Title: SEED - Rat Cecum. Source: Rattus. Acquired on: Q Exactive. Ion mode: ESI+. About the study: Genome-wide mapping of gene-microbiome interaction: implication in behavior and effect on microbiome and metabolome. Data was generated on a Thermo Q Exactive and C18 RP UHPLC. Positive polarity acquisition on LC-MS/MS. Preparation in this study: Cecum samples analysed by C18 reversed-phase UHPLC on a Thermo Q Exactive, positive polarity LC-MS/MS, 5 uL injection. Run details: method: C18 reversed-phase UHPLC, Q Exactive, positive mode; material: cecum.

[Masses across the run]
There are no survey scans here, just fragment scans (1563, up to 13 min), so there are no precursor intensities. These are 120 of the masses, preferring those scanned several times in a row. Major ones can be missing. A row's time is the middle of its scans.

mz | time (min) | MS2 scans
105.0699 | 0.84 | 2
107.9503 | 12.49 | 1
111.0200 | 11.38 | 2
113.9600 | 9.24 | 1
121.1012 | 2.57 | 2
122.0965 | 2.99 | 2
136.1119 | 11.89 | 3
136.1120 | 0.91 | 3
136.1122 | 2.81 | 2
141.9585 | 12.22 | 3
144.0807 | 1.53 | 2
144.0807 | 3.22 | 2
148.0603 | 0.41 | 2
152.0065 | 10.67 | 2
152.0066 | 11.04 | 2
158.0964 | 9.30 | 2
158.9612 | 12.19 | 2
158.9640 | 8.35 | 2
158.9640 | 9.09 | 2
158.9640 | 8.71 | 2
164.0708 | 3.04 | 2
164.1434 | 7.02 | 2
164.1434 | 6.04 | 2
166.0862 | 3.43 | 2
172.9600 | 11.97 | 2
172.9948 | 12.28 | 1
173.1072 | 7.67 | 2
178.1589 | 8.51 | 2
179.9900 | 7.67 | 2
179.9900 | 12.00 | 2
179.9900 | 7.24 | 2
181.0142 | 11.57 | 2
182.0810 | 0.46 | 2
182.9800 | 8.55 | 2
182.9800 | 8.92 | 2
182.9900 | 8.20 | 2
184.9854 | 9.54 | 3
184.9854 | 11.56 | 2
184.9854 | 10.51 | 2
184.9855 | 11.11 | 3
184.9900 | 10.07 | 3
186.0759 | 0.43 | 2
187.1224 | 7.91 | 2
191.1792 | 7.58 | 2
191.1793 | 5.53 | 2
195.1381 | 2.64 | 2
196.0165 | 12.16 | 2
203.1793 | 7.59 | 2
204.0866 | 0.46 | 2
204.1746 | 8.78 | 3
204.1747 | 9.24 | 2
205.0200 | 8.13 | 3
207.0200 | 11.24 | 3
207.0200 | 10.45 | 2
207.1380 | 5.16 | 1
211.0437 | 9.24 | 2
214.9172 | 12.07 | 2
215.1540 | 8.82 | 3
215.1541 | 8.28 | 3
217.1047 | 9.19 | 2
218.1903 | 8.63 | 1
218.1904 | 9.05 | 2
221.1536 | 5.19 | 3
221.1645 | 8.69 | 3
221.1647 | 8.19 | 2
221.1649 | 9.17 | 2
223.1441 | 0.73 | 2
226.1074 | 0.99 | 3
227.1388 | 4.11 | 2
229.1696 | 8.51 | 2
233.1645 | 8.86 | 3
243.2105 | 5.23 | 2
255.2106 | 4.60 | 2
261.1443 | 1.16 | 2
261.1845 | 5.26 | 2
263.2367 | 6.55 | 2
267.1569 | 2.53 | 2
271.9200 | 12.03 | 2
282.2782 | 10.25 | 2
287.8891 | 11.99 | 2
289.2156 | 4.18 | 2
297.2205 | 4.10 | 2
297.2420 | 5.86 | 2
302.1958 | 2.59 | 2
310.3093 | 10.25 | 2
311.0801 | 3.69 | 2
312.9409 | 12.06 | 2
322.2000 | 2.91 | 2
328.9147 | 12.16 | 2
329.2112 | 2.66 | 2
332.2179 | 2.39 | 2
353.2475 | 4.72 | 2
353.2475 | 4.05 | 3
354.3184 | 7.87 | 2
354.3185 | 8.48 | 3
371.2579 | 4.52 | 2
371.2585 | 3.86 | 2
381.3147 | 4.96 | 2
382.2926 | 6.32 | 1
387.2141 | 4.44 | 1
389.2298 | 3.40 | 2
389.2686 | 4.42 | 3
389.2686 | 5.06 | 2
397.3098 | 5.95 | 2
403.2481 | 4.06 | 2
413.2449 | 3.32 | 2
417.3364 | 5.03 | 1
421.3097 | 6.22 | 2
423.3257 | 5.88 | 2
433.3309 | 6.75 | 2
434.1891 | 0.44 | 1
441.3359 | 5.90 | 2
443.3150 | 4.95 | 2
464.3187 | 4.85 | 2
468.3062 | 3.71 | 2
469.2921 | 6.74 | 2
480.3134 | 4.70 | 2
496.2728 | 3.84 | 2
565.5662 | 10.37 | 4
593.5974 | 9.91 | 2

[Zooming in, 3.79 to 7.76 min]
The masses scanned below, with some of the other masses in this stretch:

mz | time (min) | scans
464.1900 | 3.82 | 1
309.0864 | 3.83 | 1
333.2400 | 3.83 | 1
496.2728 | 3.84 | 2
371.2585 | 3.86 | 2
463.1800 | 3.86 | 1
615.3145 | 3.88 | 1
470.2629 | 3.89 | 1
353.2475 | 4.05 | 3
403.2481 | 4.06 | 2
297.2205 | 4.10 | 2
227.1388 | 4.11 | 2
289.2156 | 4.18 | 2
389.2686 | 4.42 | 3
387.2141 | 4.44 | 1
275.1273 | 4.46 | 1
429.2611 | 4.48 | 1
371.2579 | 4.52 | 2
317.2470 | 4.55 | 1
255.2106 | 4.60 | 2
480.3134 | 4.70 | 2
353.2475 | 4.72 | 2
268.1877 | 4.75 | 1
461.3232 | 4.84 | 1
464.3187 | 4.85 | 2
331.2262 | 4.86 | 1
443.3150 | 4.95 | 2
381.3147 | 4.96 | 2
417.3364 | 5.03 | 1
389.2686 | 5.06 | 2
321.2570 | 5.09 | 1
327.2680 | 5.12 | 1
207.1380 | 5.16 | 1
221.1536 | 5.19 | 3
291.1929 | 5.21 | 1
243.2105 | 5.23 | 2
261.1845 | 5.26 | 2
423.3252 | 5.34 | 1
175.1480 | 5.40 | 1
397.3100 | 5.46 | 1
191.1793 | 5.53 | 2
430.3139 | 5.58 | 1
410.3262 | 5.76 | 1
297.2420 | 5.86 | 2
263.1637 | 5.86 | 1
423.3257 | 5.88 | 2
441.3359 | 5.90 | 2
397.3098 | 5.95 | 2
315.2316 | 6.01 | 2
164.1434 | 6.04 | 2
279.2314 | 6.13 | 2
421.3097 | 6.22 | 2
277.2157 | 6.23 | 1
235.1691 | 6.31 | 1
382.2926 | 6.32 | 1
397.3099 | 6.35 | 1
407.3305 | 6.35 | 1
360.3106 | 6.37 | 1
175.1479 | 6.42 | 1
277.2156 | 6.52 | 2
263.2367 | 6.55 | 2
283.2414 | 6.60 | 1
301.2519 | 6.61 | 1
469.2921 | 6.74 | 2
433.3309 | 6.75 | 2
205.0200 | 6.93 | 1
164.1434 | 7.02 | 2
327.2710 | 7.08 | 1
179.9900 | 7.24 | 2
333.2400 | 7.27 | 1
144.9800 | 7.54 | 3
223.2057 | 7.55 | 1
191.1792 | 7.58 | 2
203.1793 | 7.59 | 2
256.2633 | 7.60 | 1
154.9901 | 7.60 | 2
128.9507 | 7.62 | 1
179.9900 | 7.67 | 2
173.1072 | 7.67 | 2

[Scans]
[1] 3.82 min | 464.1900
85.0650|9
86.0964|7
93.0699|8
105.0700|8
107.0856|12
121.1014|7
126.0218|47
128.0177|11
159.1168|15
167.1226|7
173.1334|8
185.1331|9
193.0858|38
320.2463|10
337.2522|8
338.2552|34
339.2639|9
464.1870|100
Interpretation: Low-mass fragments fit 159.1168 C12H15+, 121.1014 C9H13+, 107.0856 C8H11+, 105.0700 C8H9+, 93.0699 C7H9+, 86.0964 C5H12N+, 85.0650 C5H9O+.

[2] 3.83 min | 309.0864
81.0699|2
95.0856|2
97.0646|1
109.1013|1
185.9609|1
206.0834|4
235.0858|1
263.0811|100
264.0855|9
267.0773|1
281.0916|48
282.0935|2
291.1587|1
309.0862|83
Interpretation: [M+H]+ of C17H12N2O4, probably Flazin, O=C(O)c1cc2c([nH]c3ccccc32)c(-c2ccc(CO)o2)n1.
Candidates for C17H12N2O4 [M+H]+, with the chance of each:
- Flazin, O=C(O)c1cc2c([nH]c3ccccc32)c(-c2ccc(CO)o2)n1 (0.75)
- something else (0.25)
Assigned peaks:
- 263.0811 = C16H11N2O2+ (CH2O2 lost)
- 281.0916 = C16H13N2O3+ (CO lost)
- 309.0862 = C17H13N2O4+ precursor

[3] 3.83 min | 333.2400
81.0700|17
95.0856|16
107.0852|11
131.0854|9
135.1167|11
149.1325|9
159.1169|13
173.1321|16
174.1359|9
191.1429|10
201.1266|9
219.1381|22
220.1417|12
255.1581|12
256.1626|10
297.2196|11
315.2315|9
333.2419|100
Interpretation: Likely formula C21H32O3 ([M+H]+, ion C21H33O3+). Class: Steroids and steroid derivatives.
Candidates for C21H32O3 [M+H]+, with the chance of each:
- CC1=C2CCC3C(CCC4(C)C3CCC4(C)O)C2(CO)CCC1=O (0.08)
- 5beta-dihydrodeoxycorticosterone, CC12CCC(=O)CC1CCC1C2CCC2(C)C(C(=O)CO)CCC12 (0.06)
- Alfaxalone, CC(=O)C1CCC2C3CCC4CC(O)CCC4(C)C3C(=O)CC12C (0.03)
- something else (0.83)
Assigned peaks:
- 81.0700 = C6H9+
- 95.0856 = C7H11+
- 107.0852 = C8H11+
- 131.0854 = C10H11+
- 135.1167 = C10H15+
- 149.1325 = C11H17+
- 159.1169 = C12H15+
- 173.1321 = C13H17+
- 191.1429 = C13H19O+
- 201.1266 = C14H17O+
- 219.1381 = C14H19O2+
- 315.2315 = C21H31O2+ (H2O lost)
- 333.2419 = C21H33O3+ precursor

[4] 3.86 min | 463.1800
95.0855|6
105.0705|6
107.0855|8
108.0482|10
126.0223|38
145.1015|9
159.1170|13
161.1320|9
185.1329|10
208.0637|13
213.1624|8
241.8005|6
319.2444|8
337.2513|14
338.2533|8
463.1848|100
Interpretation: Low-mass fragments fit 161.1320 C12H17+, 159.1170 C12H15+, 145.1015 C11H13+, 107.0855 C8H11+, 105.0705 C8H9+, 95.0855 C7H11+.

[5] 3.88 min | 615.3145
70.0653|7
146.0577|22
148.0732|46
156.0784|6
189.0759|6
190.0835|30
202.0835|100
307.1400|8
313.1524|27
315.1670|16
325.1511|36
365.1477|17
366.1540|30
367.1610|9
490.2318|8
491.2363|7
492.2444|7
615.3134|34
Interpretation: Tentatively Urobilinogen, CCC1=C(C)C(Cc2[nH]c(Cc3[nH]c(CC4NC(=O)C(C)=C4CC)c(C)c3CCC(=O)O)c(CCC(=O)O)c2C)NC1=O (C33H44N4O6, [M+Na]+). Class: Tetrapyrroles and derivatives.
Candidates for C33H44N4O6 [M+Na]+, with the chance of each:
- Urobilinogen, CCC1=C(C)C(Cc2[nH]c(Cc3[nH]c(CC4NC(=O)C(C)=C4CC)c(C)c3CCC(=O)O)c(CCC(=O)O)c2C)NC1=O (0.63)
- CCC1=C(C)C(Cc2[nH]c(Cc3[nH]c(CC4NC(=O)C(CC)=C4C)c(C)c3CCC(=O)O)c(CCC(=O)O)c2C)NC1=O (0.04)
- something else (0.33)
Assigned peaks:
- 70.0653 = C4H8N+
- 146.0577 = C7H9NNaO+
- 148.0732 = C7H11NNaO+
- 156.0784 = C9H11NNa+
- 189.0759 = C8H13O5+
- 190.0835 = C9H13NNaO2+
- 202.0835 = C10H13NNaO2+
- 307.1400 = C14H19N4O4+
- 313.1524 = C16H22N2NaO3+
- 365.1477 = C19H22N2NaO4+
- 367.1610 = C16H23N4O6+
- 615.3134 = C33H44N4NaO6+ precursor

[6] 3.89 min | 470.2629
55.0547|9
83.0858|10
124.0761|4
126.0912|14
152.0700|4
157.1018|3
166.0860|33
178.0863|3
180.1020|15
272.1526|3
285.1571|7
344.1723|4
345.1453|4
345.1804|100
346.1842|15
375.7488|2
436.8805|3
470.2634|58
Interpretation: Low-mass fragments fit 126.0912 C7H12NO+, 83.0858 C6H11+, 55.0547 C4H7+.

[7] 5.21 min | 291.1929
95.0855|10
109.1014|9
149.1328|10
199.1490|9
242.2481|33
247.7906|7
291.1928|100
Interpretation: Low-mass fragments fit 149.1328 C11H17+, 109.1014 C8H13+, 95.0855 C7H11+.

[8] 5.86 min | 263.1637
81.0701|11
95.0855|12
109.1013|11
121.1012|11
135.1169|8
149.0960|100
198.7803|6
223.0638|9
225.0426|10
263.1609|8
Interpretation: Likely formula C16H22O3 ([M+H]+, ion C16H23O3+).
Candidates for C16H22O3 [M+H]+, with the chance of each:
- Cc1cc(C)c2c(c1C)OC(C)(CCC(=O)O)CC2 (in silico) (0.06)
- CC(=CCc1c(O)cc(C)c(C)c1C)CCC(=O)O (0.05)
- something else (0.89)
Assigned peaks:
- 81.0701 = C6H9+
- 95.0855 = C7H11+
- 109.1013 = C8H13+
- 121.1012 = C9H13+
- 135.1169 = C10H15+
- 149.0960 = C10H13O+
- 263.1609 = C16H23O3+ precursor

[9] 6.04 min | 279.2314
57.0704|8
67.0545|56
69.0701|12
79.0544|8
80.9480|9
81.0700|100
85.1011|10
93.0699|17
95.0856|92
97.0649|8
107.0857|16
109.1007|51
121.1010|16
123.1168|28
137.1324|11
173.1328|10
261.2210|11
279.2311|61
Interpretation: Ion formula C18H31O2+; adduct and structure open. Class: Fatty Acyls.
Assigned peaks:
- 57.0704 = C4H9+
- 67.0545 = C5H7+
- 69.0701 = C5H9+
- 79.0544 = C6H7+
- 81.0700 = C6H9+
- 85.1011 = C6H13+
- 93.0699 = C7H9+
- 95.0856 = C7H11+
- 97.0649 = C6H9O+
- 107.0857 = C8H11+
- 109.1007 = C8H13+
- 121.1010 = C9H13+
- 123.1168 = C9H15+
- 137.1324 = C10H17+
- 261.2210 = C18H29O+ (H2O lost)
- 279.2311 = C18H31O2+ precursor

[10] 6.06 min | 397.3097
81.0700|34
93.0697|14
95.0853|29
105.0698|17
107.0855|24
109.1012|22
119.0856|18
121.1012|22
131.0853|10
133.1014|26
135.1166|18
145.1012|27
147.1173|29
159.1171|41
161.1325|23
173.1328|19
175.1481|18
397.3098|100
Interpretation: Ion formula C27H41O2+; adduct and structure open. Class: Steroids and steroid derivatives.
Assigned peaks:
- 81.0700 = C6H9+
- 93.0697 = C7H9+
- 95.0853 = C7H11+
- 105.0698 = C8H9+
- 107.0855 = C8H11+
- 109.1012 = C8H13+
- 119.0856 = C9H11+
- 121.1012 = C9H13+
- 131.0853 = C10H11+
- 133.1014 = C10H13+
- 135.1166 = C10H15+
- 145.1012 = C11H13+
- 147.1173 = C11H15+
- 159.1171 = C12H15+
- 161.1325 = C12H17+
- 173.1328 = C13H17+
- 175.1481 = C13H19+
- 397.3098 = C27H41O2+ precursor

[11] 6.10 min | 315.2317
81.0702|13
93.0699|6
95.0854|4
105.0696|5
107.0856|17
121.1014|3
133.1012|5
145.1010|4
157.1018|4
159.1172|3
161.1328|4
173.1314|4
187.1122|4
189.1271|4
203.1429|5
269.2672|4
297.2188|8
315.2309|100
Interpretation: Ion formula C21H31O2+; adduct and structure open. Class: Steroids and steroid derivatives.
Candidates, with the chance of each:
- 16-Dehydropregnenolone, CC(=O)C1=CCC2C3CC=C4CC(O)CCC4(C)C3CCC12C as [M+H]+ (0.19)
- Alfaxalone, CC(=O)C1CCC2C3CCC4CC(O)CCC4(C)C3C(=O)CC12C as [M+H-H2O]+ (0.14)
- C=C1CCC(O)CC1=CC=C1CCCC2(C)C(C(C)=O)CCC12 as [M+H]+ (0.05)
- something else (0.62)
Assigned peaks:
- 81.0702 = C6H9+
- 93.0699 = C7H9+
- 95.0854 = C7H11+
- 105.0696 = C8H9+
- 107.0856 = C8H11+
- 121.1014 = C9H13+
- 133.1012 = C10H13+
- 145.1010 = C11H13+
- 157.1018 = C12H13+
- 159.1172 = C12H15+
- 161.1328 = C12H17+
- 173.1314 = C13H17+
- 187.1122 = C13H15O+
- 189.1271 = C13H17O+
- 203.1429 = C14H19O+
- 315.2309 = C21H31O2+ precursor

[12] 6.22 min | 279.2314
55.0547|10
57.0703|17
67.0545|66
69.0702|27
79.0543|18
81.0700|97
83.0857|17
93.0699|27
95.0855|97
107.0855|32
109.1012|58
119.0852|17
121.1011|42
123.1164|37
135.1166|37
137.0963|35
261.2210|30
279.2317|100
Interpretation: Ion formula C18H31O2+; adduct and structure open. Class: Fatty Acyls.
Assigned peaks:
- 55.0547 = C4H7+
- 57.0703 = C4H9+
- 67.0545 = C5H7+
- 69.0702 = C5H9+
- 79.0543 = C6H7+
- 81.0700 = C6H9+
- 83.0857 = C6H11+
- 93.0699 = C7H9+
- 95.0855 = C7H11+
- 107.0855 = C8H11+
- 109.1012 = C8H13+
- 119.0852 = C9H11+
- 121.1011 = C9H13+
- 123.1164 = C9H15+
- 135.1166 = C10H15+
- 137.0963 = C9H13O+
- 261.2210 = C18H29O+ (H2O lost)
- 279.2317 = C18H31O2+ precursor

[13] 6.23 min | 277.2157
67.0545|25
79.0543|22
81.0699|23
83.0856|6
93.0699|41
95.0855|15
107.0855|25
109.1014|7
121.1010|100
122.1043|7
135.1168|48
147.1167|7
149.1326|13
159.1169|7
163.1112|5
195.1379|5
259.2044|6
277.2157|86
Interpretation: Ion formula C18H29O2+; adduct and structure open. Class: Fatty Acyls.
Assigned peaks:
- 67.0545 = C5H7+
- 79.0543 = C6H7+
- 81.0699 = C6H9+
- 83.0856 = C6H11+
- 93.0699 = C7H9+
- 95.0855 = C7H11+
- 107.0855 = C8H11+
- 109.1014 = C8H13+
- 121.1010 = C9H13+
- 135.1168 = C10H15+
- 147.1167 = C11H15+
- 149.1326 = C11H17+
- 159.1169 = C12H15+
- 163.1112 = C11H15O+
- 195.1379 = C12H19O2+ (C6H10 lost)
- 277.2157 = C18H29O2+ precursor

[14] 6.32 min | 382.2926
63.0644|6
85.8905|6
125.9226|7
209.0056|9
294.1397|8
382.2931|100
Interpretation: Ion formula C20H41NNaO4+; adduct and structure open. Another ion of the same compound would help confirm this.

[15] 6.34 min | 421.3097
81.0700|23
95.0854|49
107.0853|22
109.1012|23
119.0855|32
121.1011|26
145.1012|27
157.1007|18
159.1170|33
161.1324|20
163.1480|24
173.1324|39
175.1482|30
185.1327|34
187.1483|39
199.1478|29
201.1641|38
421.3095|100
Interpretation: Ion formula C29H41O2+; adduct and structure open.
Assigned peaks:
- 81.0700 = C6H9+
- 95.0854 = C7H11+
- 107.0853 = C8H11+
- 109.1012 = C8H13+
- 119.0855 = C9H11+
- 121.1011 = C9H13+
- 145.1012 = C11H13+
- 157.1007 = C12H13+
- 159.1170 = C12H15+
- 161.1324 = C12H17+
- 163.1480 = C12H19+
- 173.1324 = C13H17+
- 175.1482 = C13H19+
- 185.1327 = C14H17+
- 187.1483 = C14H19+
- 199.1478 = C15H19+
- 201.1641 = C15H21+
- 421.3095 = C29H41O2+ precursor

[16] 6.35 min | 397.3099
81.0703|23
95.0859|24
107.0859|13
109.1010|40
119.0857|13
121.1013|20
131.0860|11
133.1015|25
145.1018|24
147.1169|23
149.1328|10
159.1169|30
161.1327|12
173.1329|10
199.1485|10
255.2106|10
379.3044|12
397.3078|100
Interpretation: Ion formula C27H41O2+; adduct and structure open.
Candidates, with the chance of each:
- Calcitetrol, C=C1C(=CC=C2CCCC3(C)C2CCC3C(C)CCC(O)C(C)(C)O)CC(O)CC1O as [M+H-2H2O]+ (0.07)
- delta7-Dafachronic acid, CC(CCCC(C)C1CCC2C3=CCC4CC(=O)CCC4(C)C3CCC21C)C(=O)O as [M+H-H2O]+ (0.03)
- something else (0.90)
Assigned peaks:
- 81.0703 = C6H9+
- 95.0859 = C7H11+
- 107.0859 = C8H11+
- 109.1010 = C8H13+
- 119.0857 = C9H11+
- 121.1013 = C9H13+
- 131.0860 = C10H11+
- 133.1015 = C10H13+
- 145.1018 = C11H13+
- 147.1169 = C11H15+
- 149.1328 = C11H17+
- 159.1169 = C12H15+
- 161.1327 = C12H17+
- 173.1329 = C13H17+
- 199.1485 = C15H19+
- 255.2106 = C19H27+
- 397.3078 = C27H41O2+ precursor

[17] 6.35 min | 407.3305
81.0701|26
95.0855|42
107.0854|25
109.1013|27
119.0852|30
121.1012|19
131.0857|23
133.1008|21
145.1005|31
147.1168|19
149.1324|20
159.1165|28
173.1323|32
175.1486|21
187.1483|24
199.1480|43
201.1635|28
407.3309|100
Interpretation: Ion formula C29H43O+; adduct and structure open.
Assigned peaks:
- 81.0701 = C6H9+
- 95.0855 = C7H11+
- 107.0854 = C8H11+
- 109.1013 = C8H13+
- 119.0852 = C9H11+
- 121.1012 = C9H13+
- 131.0857 = C10H11+
- 133.1008 = C10H13+
- 145.1005 = C11H13+
- 147.1168 = C11H15+
- 149.1324 = C11H17+
- 159.1165 = C12H15+
- 173.1323 = C13H17+
- 175.1486 = C13H19+
- 187.1483 = C14H19+
- 199.1480 = C15H19+
- 201.1635 = C15H21+
- 407.3309 = C29H43O+ precursor

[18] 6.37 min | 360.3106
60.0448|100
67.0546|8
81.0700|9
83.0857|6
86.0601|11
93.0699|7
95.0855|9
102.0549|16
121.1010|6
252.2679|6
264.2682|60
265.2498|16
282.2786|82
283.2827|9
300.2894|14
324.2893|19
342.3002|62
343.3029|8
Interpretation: Cer 20:0;O3, C20H41NO4, [M+H]+ (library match). Compound class: ceramide.
Assigned peaks:
- 60.0448 = C2H6NO+
- 67.0546 = C5H7+
- 81.0700 = C6H9+
- 83.0857 = C6H11+
- 86.0601 = C4H8NO+
- 93.0699 = C7H9+
- 95.0855 = C7H11+
- 102.0549 = C4H8NO2+
- 121.1010 = C9H13+
- 252.2679 = C17H34N+
- 264.2682 = C18H34N+
- 282.2786 = C18H36NO+ (C2H6O3 lost)
- 300.2894 = C18H38NO2+ (C2H4O2 lost)
- 324.2893 = C20H38NO2+ (2 H2O lost)
- 342.3002 = C20H40NO3+ (H2O lost)

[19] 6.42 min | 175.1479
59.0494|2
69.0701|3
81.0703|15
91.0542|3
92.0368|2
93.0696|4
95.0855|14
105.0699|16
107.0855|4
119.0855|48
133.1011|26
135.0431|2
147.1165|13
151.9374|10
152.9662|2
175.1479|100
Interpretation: Ion formula C13H19+; adduct and structure open.
Assigned peaks:
- 69.0701 = C5H9+
- 81.0703 = C6H9+ (C7H10 lost)
- 91.0542 = C7H7+ (C6H12 lost)
- 93.0696 = C7H9+ (C6H10 lost)
- 95.0855 = C7H11+ (C6H8 lost)
- 105.0699 = C8H9+ (C5H10 lost)
- 107.0855 = C8H11+ (C5H8 lost)
- 119.0855 = C9H11+ (C4H8 lost)
- 133.1011 = C10H13+ (C3H6 lost)
- 147.1165 = C11H15+ (C2H4 lost)
- 175.1479 = C13H19+ precursor

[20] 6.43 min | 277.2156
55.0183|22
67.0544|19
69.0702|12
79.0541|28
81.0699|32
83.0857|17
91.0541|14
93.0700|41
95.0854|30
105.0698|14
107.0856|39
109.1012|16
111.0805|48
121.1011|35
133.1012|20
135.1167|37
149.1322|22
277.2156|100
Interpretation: Ion formula C18H29O2+; adduct and structure open. Class: Fatty Acyls.
Assigned peaks:
- 55.0183 = C3H3O+
- 67.0544 = C5H7+
- 69.0702 = C5H9+
- 79.0541 = C6H7+
- 81.0699 = C6H9+
- 83.0857 = C6H11+
- 91.0541 = C7H7+
- 93.0700 = C7H9+
- 95.0854 = C7H11+
- 105.0698 = C8H9+
- 107.0856 = C8H11+
- 109.1012 = C8H13+
- 111.0805 = C7H11O+
- 121.1011 = C9H13+
- 133.1012 = C10H13+
- 135.1167 = C10H15+
- 149.1322 = C11H17+
- 277.2156 = C18H29O2+ precursor

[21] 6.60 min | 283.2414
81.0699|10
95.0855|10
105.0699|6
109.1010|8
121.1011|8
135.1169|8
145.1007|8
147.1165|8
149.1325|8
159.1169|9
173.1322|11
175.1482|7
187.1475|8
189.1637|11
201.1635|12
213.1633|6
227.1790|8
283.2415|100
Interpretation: Ion formula C21H31+; adduct and structure open.
Candidates for C21H34O2 [M+H-2H2O]+, with the chance of each:
- C=CC1CCC2C3C(O)CC4CC(O)CCC4(C)C3CCC12C (0.16)
- C=CC1CCC2C3CCC4CC(O)CCC4(C)C3CC(O)C12C (0.09)
- something else (0.75)
Assigned peaks:
- 81.0699 = C6H9+
- 95.0855 = C7H11+
- 105.0699 = C8H9+
- 109.1010 = C8H13+
- 121.1011 = C9H13+
- 135.1169 = C10H15+
- 145.1007 = C11H13+
- 147.1165 = C11H15+
- 149.1325 = C11H17+
- 159.1169 = C12H15+
- 173.1322 = C13H17+
- 175.1482 = C13H19+
- 187.1475 = C14H19+ (C7H12 lost)
- 189.1637 = C14H21+ (C7H10 lost)
- 201.1635 = C15H21+ (C6H10 lost)
- 213.1633 = C16H21+ (C5H10 lost)
- 227.1790 = C17H23+ (C4H8 lost)
- 283.2415 = C21H31+ precursor

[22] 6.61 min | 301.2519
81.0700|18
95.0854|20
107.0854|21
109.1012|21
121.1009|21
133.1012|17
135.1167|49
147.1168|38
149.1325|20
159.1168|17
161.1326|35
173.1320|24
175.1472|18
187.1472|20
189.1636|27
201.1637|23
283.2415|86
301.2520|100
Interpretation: Ion formula C21H33O+; adduct and structure open. Class: Steroids and steroid derivatives.
Assigned peaks:
- 81.0700 = C6H9+
- 95.0854 = C7H11+
- 107.0854 = C8H11+
- 109.1012 = C8H13+
- 121.1009 = C9H13+
- 133.1012 = C10H13+
- 135.1167 = C10H15+
- 147.1168 = C11H15+
- 149.1325 = C11H17+
- 159.1168 = C12H15+
- 161.1326 = C12H17+
- 173.1320 = C13H17+
- 175.1472 = C13H19+
- 187.1472 = C14H19+
- 189.1636 = C14H21+
- 201.1637 = C15H21+
- 283.2415 = C21H31+ (H2O lost)
- 301.2520 = C21H33O+ precursor

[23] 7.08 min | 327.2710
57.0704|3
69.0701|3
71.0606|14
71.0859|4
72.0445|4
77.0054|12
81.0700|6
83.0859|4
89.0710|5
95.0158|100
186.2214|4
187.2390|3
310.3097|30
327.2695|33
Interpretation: Low-mass fragments fit 89.0710 C3H9N2O+, 81.0700 C6H9+, 71.0606 C3H7N2+.

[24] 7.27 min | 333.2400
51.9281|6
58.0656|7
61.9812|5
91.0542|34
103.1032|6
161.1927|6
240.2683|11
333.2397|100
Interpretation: Low-mass fragments fit 91.0542 C7H7+, 58.0656 C3H8N+.

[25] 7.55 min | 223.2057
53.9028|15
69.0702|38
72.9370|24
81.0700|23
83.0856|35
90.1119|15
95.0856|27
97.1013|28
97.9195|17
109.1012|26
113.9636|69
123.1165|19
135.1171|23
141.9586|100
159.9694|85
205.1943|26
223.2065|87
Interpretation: Ion formula C15H27O+; adduct and structure open.

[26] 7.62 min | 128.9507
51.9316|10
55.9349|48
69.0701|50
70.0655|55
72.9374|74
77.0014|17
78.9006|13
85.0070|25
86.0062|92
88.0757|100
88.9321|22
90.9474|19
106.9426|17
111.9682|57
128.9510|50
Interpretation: Reads as iron adduct ion (FeC2H3NO2+). A better scan would help confirm this.

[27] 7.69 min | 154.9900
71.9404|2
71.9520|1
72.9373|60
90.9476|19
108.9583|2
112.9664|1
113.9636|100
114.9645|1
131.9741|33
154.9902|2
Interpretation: Likely inorganic or metal-containing ion.

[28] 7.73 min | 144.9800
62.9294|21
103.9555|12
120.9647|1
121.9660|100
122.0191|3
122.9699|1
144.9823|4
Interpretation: Likely inorganic or metal-containing ion. A better scan would help confirm this.

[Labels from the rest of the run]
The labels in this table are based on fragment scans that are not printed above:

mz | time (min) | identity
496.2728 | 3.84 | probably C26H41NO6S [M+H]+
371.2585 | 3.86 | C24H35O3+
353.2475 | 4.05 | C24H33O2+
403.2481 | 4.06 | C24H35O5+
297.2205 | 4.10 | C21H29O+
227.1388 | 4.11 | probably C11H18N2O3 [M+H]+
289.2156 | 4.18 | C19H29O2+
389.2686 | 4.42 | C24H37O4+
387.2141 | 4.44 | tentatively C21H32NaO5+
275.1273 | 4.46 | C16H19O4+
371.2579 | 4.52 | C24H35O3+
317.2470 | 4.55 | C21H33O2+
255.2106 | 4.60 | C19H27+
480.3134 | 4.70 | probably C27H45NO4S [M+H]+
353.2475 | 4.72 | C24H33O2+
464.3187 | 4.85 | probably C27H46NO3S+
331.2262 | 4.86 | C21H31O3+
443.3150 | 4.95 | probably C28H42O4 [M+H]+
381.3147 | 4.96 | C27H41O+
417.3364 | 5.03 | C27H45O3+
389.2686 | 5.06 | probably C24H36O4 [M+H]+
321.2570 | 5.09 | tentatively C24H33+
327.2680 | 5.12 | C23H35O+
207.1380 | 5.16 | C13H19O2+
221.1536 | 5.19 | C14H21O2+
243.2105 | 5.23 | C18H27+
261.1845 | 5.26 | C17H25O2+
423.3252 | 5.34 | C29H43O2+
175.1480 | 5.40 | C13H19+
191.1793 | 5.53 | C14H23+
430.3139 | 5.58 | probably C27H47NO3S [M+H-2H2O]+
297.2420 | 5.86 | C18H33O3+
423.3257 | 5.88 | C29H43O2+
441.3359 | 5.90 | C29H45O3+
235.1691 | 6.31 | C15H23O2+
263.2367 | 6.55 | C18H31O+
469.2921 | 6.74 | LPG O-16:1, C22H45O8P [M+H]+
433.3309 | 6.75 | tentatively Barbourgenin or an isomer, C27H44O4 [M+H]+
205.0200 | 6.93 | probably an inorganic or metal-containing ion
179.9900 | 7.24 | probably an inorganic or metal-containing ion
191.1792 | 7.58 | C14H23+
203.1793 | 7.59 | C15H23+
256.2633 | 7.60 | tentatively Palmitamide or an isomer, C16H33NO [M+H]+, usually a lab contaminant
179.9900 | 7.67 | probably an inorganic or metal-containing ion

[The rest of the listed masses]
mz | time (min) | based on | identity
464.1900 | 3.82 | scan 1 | unknown
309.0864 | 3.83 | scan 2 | likely Flazin, C17H12N2O4 [M+H]+
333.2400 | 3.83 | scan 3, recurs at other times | probably C21H32O3 [M+H]+ (perhaps background, or a peak's tail)
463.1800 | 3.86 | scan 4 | unknown
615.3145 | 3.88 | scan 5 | tentatively Urobilinogen, C33H44N4O6 [M+Na]+
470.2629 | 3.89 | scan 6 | unknown
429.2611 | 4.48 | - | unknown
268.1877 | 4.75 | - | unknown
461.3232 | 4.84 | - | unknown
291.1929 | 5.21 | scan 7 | unknown
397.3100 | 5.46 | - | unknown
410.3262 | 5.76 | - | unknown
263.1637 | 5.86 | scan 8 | probably C16H22O3 [M+H]+
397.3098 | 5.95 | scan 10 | C27H41O2+
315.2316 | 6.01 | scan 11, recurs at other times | C21H31O2+ (perhaps background, or a peak's tail)
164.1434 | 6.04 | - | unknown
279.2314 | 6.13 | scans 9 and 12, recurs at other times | C18H31O2+ (perhaps background, or a peak's tail)
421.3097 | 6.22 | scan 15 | C29H41O2+
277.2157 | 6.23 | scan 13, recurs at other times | C18H29O2+ (perhaps background, or a peak's tail)
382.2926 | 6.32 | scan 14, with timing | probably [M+Na]+ of the molecule that gives 360.3106 (putatively Cer 20:0;O3)
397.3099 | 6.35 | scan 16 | C27H41O2+
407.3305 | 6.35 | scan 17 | C29H43O+
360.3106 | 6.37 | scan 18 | putatively Cer 20:0;O3, C20H41NO4 [M+H]+
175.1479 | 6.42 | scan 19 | C13H19+
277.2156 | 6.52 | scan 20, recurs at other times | C18H29O2+ (perhaps background, or a peak's tail)
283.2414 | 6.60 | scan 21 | C21H31+
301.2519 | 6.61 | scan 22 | C21H33O+
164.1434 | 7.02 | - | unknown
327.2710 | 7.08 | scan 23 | unknown
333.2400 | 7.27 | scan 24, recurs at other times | unknown (perhaps background, or a peak's tail)
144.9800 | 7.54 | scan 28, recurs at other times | probably an inorganic or metal-containing ion (perhaps background, or a peak's tail)
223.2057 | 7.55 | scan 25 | probably C15H27O+
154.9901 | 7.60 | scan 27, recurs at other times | probably an inorganic or metal-containing ion (perhaps background, or a peak's tail)
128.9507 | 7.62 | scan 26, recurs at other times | probably an iron adduct ion (perhaps background, or a peak's tail)
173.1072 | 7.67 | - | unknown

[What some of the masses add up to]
- At 6.37 min, 2 masses probably come from one molecule, putatively Cer 20:0;O3 (C20H41NO4): 360.3106 [M+H]+ and 382.2926 [M+Na]+.